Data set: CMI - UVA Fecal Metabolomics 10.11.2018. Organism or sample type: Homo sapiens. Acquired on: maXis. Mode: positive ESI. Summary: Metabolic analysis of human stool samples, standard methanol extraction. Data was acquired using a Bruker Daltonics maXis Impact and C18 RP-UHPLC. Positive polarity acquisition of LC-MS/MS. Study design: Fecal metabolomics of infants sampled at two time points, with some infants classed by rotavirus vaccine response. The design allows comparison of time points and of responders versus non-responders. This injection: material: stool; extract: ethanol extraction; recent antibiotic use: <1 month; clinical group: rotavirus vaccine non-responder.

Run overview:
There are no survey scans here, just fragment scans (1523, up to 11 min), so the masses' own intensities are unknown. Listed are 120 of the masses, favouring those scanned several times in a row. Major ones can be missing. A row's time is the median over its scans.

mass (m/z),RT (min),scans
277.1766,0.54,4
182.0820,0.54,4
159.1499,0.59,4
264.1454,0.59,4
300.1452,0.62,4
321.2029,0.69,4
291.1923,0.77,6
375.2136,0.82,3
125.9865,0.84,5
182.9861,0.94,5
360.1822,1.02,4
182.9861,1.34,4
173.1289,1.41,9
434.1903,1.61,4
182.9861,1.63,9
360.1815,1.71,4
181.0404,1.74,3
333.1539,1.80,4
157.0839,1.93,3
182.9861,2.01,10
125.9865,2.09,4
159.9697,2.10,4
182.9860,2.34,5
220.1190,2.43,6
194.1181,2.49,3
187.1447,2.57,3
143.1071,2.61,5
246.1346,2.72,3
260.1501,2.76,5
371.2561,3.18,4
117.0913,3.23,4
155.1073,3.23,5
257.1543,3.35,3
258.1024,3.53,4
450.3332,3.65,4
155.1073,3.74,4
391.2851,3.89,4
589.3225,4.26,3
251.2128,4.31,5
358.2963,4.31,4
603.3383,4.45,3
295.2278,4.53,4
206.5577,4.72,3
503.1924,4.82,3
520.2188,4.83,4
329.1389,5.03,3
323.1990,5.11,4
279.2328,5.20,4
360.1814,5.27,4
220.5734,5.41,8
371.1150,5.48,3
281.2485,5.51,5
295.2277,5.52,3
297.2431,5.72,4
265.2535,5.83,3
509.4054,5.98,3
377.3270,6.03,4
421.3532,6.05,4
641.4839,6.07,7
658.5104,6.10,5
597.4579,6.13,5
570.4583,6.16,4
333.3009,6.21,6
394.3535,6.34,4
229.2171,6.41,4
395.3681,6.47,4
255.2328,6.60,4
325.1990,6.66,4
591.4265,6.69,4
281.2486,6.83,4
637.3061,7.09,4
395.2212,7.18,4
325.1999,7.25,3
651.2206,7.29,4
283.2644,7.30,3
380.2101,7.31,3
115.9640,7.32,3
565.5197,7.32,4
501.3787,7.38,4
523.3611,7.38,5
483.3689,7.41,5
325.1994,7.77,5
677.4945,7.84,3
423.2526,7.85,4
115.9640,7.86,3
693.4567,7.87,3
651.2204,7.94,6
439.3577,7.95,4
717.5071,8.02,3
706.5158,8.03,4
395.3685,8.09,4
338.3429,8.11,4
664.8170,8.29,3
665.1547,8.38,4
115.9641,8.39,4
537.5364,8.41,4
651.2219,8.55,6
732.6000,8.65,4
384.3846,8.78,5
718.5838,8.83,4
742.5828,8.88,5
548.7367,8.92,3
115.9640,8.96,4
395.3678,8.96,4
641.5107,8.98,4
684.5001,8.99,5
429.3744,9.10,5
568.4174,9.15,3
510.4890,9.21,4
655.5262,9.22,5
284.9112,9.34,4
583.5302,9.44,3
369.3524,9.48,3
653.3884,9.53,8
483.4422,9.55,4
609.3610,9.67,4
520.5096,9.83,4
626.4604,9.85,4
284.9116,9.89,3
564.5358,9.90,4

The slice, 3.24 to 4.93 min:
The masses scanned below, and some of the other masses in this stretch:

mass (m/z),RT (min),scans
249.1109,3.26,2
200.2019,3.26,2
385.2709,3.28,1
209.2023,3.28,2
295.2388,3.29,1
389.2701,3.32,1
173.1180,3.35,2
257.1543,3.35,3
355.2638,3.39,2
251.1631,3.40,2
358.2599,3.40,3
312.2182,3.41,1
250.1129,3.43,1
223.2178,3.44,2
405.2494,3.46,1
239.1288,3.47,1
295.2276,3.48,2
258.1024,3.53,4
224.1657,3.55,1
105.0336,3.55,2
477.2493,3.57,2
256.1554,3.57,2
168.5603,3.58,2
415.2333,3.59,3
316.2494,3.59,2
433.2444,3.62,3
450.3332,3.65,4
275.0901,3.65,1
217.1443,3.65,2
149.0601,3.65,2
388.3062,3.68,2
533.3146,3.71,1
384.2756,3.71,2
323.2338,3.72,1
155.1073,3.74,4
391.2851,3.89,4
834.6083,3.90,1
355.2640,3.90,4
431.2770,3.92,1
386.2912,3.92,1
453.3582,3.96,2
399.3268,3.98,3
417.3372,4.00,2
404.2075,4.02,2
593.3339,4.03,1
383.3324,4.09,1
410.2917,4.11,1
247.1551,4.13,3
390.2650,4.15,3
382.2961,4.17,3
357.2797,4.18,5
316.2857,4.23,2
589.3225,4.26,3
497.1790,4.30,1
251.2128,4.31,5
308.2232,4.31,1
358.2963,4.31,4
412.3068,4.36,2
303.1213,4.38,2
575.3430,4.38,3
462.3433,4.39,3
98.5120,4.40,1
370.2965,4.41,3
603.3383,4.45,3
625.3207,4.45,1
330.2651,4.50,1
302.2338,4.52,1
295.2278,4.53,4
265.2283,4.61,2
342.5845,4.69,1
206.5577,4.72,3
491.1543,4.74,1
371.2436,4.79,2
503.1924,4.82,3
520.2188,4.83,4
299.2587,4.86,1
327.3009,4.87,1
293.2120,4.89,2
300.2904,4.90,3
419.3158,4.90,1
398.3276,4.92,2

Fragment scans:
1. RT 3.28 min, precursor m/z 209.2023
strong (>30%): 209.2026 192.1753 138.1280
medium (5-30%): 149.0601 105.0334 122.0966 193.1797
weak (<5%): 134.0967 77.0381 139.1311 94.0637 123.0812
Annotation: The ion is C13H25N2+.

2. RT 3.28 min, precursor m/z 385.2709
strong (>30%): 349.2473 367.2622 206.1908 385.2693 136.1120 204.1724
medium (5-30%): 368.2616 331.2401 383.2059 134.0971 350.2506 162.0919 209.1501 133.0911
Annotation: Tentative composition C20H37N2O5+.

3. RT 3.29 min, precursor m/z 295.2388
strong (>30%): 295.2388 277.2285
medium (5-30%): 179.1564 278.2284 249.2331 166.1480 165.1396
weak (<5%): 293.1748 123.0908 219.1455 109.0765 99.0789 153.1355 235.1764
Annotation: Neutral losses: H2O to 277.2285, CH2O2 to 249.2331. C17H31N2O2+; most likely C17H30N2O2 as [M+H]+. No structure assigned.

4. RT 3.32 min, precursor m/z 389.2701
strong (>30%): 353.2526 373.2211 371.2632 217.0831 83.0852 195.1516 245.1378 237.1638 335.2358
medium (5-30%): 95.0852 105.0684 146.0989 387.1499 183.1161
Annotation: Assigned product ions: 95.0852 C7H11+, 83.0852 C6H11+. Tentative composition C24H37O4+. Some main peaks are unassigned, so the spectrum may be mixed.

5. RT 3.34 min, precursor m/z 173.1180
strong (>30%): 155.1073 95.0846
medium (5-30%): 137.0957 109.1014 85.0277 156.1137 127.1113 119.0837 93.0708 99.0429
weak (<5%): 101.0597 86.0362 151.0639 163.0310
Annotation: Fragments: 155.1073 C9H15O2+, 137.0957 C9H13O+. C9H17O3+; most likely C9H16O3 as [M+H]+. No structure assigned.
Candidates for C9H16O3 [M+H]+, with the chance of each:
  4-oxononanoic acid, CCCCCC(=O)CCC(=O)O 0.20
  6-(2-hydroxybutyl)oxan-2-one, CCC(O)CC1CCCC(=O)O1 0.06
  other 0.74

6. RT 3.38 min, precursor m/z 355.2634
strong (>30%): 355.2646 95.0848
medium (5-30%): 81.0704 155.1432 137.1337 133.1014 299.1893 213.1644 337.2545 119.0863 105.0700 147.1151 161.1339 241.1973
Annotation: Assigned product ions: 155.1432 C10H19O+, 137.1337 C10H17+, 95.0848 C7H11+, 81.0704 C6H9+. The ion is C24H35O2+.

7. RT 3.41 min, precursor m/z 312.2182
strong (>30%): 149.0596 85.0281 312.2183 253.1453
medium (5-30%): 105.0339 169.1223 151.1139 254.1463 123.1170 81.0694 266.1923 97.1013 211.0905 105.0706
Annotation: The ion is C17H30NO4+.

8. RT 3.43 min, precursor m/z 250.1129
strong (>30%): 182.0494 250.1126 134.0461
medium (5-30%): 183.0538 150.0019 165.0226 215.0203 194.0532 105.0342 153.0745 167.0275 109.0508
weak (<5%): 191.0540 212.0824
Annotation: Neutral losses: C5H8 to 182.0494. C11H16N5S+; most likely C11H15N5S as [M+H]+. No structure assigned. This scan alone may not settle the call.

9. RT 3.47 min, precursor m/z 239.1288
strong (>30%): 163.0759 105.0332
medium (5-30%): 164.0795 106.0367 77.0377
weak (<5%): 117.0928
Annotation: Fragment formulas: 163.0759 C10H11O2+, 105.0332 C7H5O+. C13H19O4+; most likely C13H18O4 as [M+H]+. No structure assigned. Likely class: Benzene and substituted derivatives.

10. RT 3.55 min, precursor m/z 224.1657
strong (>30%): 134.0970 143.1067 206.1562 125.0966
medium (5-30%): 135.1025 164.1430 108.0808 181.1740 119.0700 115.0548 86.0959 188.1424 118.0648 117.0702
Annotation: C13H22NO2+; most likely C13H21NO2 as [M+H]+. No structure assigned.

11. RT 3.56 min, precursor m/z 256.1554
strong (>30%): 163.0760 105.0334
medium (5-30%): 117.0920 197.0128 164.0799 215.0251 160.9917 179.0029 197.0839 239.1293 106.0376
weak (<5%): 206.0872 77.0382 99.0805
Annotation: Assigned ions: 163.0760 C10H11O2+, 105.0334 C7H5O+. C13H22NO4+; most likely C13H18O4 as [M+NH4]+. No structure assigned. Likely class: Benzene and substituted derivatives.
Candidates for C13H18O4 [M+NH4]+, with the chance of each:
  1-(2-hydroxypropoxy)propan-2-yl benzoate, CC(O)COCC(C)OC(=O)c1ccccc1 0.28
  1-(1-hydroxypropan-2-yloxy)propan-2-yl benzoate, CC(CO)OCC(C)OC(=O)c1ccccc1 0.09
  2-(2-hydroxypropoxy)propyl benzoate, CC(O)COC(C)COC(=O)c1ccccc1 0.07
  2-(1-hydroxypropan-2-yloxy)propyl benzoate, CC(CO)OC(C)COC(=O)c1ccccc1 0.03
  other 0.53

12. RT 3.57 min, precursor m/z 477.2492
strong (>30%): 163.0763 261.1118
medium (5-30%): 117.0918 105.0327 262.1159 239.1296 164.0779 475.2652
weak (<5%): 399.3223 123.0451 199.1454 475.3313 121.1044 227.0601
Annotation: Elutes with scan 11, and together they fit one molecule, C13H18O4, as [M+NH4]+ there and [2M+H]+ here. That would make the ion C26H37O8+.

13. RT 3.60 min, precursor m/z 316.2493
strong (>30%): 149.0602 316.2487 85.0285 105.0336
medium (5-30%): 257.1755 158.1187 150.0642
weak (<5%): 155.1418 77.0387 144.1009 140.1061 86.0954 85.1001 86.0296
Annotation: acylcarnitine; CAR 10:0; C17H33NO4; [M+H]+.

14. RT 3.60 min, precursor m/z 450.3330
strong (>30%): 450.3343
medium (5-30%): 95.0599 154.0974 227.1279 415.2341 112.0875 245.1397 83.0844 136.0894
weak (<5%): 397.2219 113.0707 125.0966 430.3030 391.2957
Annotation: Small ions: 154.0974 C7H12N3O+, 125.0966 C8H13O+, 113.0707 C5H9N2O+, 95.0599 C5H7N2+. Ranked ion formulas (unconfirmed): C25H44N3O4+ 0.10.

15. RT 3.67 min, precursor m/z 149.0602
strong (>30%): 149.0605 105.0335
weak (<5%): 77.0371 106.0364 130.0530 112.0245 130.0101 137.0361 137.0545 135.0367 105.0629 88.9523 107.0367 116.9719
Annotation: C9H9O2+; most likely C9H8O2 as [M+H]+. No structure assigned.
Candidates for C9H8O2 [M+H]+, with the chance of each:
  Vinyl benzoate, C=COC(=O)c1ccccc1 0.36
  2,4-benzodioxepine, C1=c2ccccc2=COCO1 0.06
  other 0.58

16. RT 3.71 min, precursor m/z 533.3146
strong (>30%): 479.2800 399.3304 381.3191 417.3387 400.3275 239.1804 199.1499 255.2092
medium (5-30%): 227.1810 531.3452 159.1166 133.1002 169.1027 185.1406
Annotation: C27H49O8S+; most likely C27H48O8S as [M+H]+. No structure assigned.

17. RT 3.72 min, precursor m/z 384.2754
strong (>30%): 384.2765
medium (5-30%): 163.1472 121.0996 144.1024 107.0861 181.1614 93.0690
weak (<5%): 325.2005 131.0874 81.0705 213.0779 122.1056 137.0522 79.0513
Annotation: Neutral losses: C3H9N to 325.2005. Tentative composition C21H38NO5+.

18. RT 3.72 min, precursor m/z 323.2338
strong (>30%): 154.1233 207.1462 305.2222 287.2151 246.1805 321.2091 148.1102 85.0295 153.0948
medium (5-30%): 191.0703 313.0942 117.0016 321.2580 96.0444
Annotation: Neutral losses: H2O to 305.2222. Small ions: 154.1233 C9H16NO+, 96.0444 C5H6NO+.

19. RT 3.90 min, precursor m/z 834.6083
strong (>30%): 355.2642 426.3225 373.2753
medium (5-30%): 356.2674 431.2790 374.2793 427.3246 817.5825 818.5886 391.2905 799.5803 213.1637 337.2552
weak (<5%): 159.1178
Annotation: The ion is C48H84NO10+. Likely class: Steroids and steroid derivatives.

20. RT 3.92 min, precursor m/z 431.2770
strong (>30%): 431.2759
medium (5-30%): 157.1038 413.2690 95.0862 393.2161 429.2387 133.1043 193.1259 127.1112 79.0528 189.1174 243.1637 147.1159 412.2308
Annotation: The ion is C24H40NaO5+. This scan alone may not settle the call.

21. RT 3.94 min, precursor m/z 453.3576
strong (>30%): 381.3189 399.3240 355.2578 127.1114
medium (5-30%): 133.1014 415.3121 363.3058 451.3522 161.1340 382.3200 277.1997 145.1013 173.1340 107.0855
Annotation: Neutral losses: 3 H2O to 399.3240. The ion is C27H49O5+.

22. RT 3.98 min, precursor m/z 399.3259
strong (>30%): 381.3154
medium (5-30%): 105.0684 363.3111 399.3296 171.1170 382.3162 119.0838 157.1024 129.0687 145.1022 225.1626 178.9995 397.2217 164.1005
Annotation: Neutral losses: H2O to 381.3154. Tentative composition C27H43O2+.

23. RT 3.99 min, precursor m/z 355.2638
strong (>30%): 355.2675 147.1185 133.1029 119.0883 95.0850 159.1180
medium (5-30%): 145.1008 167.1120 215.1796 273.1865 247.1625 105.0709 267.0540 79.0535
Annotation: Small ions: 145.1008 C11H13+, 95.0850 C7H11+.

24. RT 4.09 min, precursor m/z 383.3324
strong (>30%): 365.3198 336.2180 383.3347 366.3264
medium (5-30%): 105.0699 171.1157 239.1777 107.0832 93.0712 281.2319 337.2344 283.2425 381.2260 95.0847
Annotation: Peaks explained: 365.3198 C27H41+, 105.0699 C8H9+. Tentative composition C27H43O+.

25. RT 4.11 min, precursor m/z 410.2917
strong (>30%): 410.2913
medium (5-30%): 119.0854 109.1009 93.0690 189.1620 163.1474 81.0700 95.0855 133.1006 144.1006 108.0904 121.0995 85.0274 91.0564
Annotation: Assigned ions: 119.0854 C9H11+, 109.1009 C8H13+, 95.0855 C7H11+, 81.0700 C6H9+. The ion is C23H40NO5+.

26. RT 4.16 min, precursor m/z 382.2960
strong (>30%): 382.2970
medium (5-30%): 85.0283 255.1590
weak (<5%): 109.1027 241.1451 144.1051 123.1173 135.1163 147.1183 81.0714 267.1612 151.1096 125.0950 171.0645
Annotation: The ion is C22H40NO4+. This scan alone may not settle the call.

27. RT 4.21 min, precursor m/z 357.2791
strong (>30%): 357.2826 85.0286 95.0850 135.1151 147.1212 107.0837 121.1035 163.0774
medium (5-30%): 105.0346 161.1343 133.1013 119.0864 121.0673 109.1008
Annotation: Small ions: 133.1013 C10H13+, 119.0864 C9H11+, 109.1008 C8H13+, 95.0850 C7H11+, 85.0286 C4H5O2+.

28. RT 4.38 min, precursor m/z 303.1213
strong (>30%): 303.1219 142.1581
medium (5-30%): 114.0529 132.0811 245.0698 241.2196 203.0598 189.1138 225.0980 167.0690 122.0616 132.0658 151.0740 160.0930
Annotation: Tentative composition C15H20NaO5+. This scan alone may not settle the call.

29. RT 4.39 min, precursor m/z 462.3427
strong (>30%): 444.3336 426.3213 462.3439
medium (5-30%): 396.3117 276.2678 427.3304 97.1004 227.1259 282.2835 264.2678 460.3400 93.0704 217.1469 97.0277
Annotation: Neutral losses: 2 H2O to 426.3213. Assigned ions: 444.3336 C24H46NO6+, 426.3213 C24H44NO5+, 396.3117 C23H42NO4+, 97.1004 C7H13+, 97.0277 C5H5O2+, 93.0704 C7H9+. Tentative composition C24H48NO7+.

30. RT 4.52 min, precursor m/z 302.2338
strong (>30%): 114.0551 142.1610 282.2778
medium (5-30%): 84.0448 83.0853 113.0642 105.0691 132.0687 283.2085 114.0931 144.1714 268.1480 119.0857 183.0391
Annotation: Fragments: 119.0857 C9H11+, 114.0551 C5H8NO2+, 105.0691 C8H9+, 84.0448 C4H6NO+, 83.0853 C6H11+. Tentative composition C16H32NO4+. Some main peaks are unassigned, so the spectrum may be mixed.

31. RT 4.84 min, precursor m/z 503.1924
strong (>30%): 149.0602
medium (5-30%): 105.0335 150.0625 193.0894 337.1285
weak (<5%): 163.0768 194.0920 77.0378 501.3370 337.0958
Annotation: C26H31O10+; most likely C26H30O10 as [M+H]+. No structure assigned. This scan alone may not settle the call.
Candidates for C26H30O10 [M+H]+, with the chance of each:
  O=C(CCC(=O)OCCOCCOC(=O)c1ccccc1)OCCOCCOC(=O)c1ccccc1 (in silico) 0.11
  other 0.89

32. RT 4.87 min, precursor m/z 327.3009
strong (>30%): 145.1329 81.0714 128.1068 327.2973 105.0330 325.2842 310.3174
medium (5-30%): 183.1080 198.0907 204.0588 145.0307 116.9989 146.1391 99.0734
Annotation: Tentative composition C19H39N2O2+. Some main peaks are unassigned, so the spectrum may be mixed.

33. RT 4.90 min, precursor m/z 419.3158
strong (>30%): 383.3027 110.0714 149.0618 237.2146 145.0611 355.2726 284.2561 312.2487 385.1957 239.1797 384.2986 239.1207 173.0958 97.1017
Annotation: Tentative composition C26H43O4+. This scan alone may not settle the call. Some main peaks are unassigned, so the spectrum may be mixed.

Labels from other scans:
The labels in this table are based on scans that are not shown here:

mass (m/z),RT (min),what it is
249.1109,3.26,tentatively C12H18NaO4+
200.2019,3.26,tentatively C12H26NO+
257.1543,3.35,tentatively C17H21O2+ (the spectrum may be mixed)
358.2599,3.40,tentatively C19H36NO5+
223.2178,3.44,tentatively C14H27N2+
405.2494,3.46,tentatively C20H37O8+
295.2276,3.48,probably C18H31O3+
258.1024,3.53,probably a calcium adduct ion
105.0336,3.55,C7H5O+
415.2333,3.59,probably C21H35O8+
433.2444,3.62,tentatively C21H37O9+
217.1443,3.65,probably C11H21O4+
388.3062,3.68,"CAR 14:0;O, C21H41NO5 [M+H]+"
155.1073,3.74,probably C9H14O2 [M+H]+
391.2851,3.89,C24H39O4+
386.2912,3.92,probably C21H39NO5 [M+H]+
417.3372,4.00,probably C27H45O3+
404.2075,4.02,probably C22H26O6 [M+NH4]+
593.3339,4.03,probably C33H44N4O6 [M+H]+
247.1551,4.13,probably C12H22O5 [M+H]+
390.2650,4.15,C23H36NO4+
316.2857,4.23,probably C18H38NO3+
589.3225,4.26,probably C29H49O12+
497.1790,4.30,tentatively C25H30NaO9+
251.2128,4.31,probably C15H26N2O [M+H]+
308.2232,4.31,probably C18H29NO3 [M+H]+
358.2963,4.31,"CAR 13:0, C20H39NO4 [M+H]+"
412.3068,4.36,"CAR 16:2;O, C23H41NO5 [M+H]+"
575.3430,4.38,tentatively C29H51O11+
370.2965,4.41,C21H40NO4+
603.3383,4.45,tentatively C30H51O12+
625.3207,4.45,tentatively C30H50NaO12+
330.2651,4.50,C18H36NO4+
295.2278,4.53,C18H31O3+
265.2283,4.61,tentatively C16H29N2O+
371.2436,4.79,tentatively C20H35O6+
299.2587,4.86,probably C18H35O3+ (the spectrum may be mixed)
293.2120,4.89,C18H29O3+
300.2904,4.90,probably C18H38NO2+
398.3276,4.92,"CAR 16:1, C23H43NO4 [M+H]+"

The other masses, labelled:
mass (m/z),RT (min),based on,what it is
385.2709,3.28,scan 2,tentatively C20H37N2O5+
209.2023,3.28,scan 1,C13H25N2+
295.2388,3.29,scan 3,probably C17H30N2O2 [M+H]+
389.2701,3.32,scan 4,tentatively C24H37O4+ (the spectrum may be mixed)
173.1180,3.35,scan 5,probably C9H16O3 [M+H]+
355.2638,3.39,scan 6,C24H35O2+
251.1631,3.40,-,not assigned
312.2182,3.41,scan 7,C17H30NO4+
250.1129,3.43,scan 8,probably C11H15N5S [M+H]+
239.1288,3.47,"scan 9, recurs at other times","probably C13H18O4 [M+H]+ (perhaps background, or a peak's tail)"
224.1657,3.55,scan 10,probably C13H21NO2 [M+H]+
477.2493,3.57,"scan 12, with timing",probably [2M+H]+ of the molecule that gives 256.1554 (C13H18O4)
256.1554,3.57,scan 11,probably C13H18O4 [M+NH4]+
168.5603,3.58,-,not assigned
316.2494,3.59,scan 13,"CAR 10:0, C17H33NO4 [M+H]+"
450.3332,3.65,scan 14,not assigned
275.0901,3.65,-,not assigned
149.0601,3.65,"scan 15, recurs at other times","probably C9H8O2 [M+H]+ (perhaps background, or a peak's tail)"
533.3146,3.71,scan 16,probably C27H48O8S [M+H]+
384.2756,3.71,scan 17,tentatively C21H38NO5+
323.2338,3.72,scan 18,not assigned
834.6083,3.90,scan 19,C48H84NO10+
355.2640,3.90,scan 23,not assigned
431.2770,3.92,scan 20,probably C24H40NaO5+
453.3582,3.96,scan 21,probably C27H49O5+
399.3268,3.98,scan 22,tentatively C27H43O2+
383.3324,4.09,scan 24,tentatively C27H43O+
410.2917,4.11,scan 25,probably C23H40NO5+
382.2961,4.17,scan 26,probably C22H40NO4+
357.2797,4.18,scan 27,not assigned
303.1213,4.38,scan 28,tentatively C15H20NaO5+
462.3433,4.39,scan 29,tentatively C24H48NO7+
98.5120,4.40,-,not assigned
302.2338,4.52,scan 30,tentatively C16H32NO4+ (the spectrum may be mixed)
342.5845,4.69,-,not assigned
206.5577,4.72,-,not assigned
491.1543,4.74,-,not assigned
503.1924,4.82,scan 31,probably C26H30O10 [M+H]+
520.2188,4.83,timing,probably [M+NH4]+ of the molecule that gives 503.1924 (C26H30O10)
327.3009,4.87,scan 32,tentatively C19H39N2O2+ (the spectrum may be mixed)
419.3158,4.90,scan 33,tentatively C26H43O4+ (the spectrum may be mixed)

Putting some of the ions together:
- At 3.57 min, 2 masses probably come from one molecule, C13H18O4: 256.1554 [M+NH4]+ and 477.2493 [2M+H]+.
- At 4.82 min, 2 masses probably come from one molecule, C26H30O10: 503.1924 [M+H]+ and 520.2188 [M+NH4]+.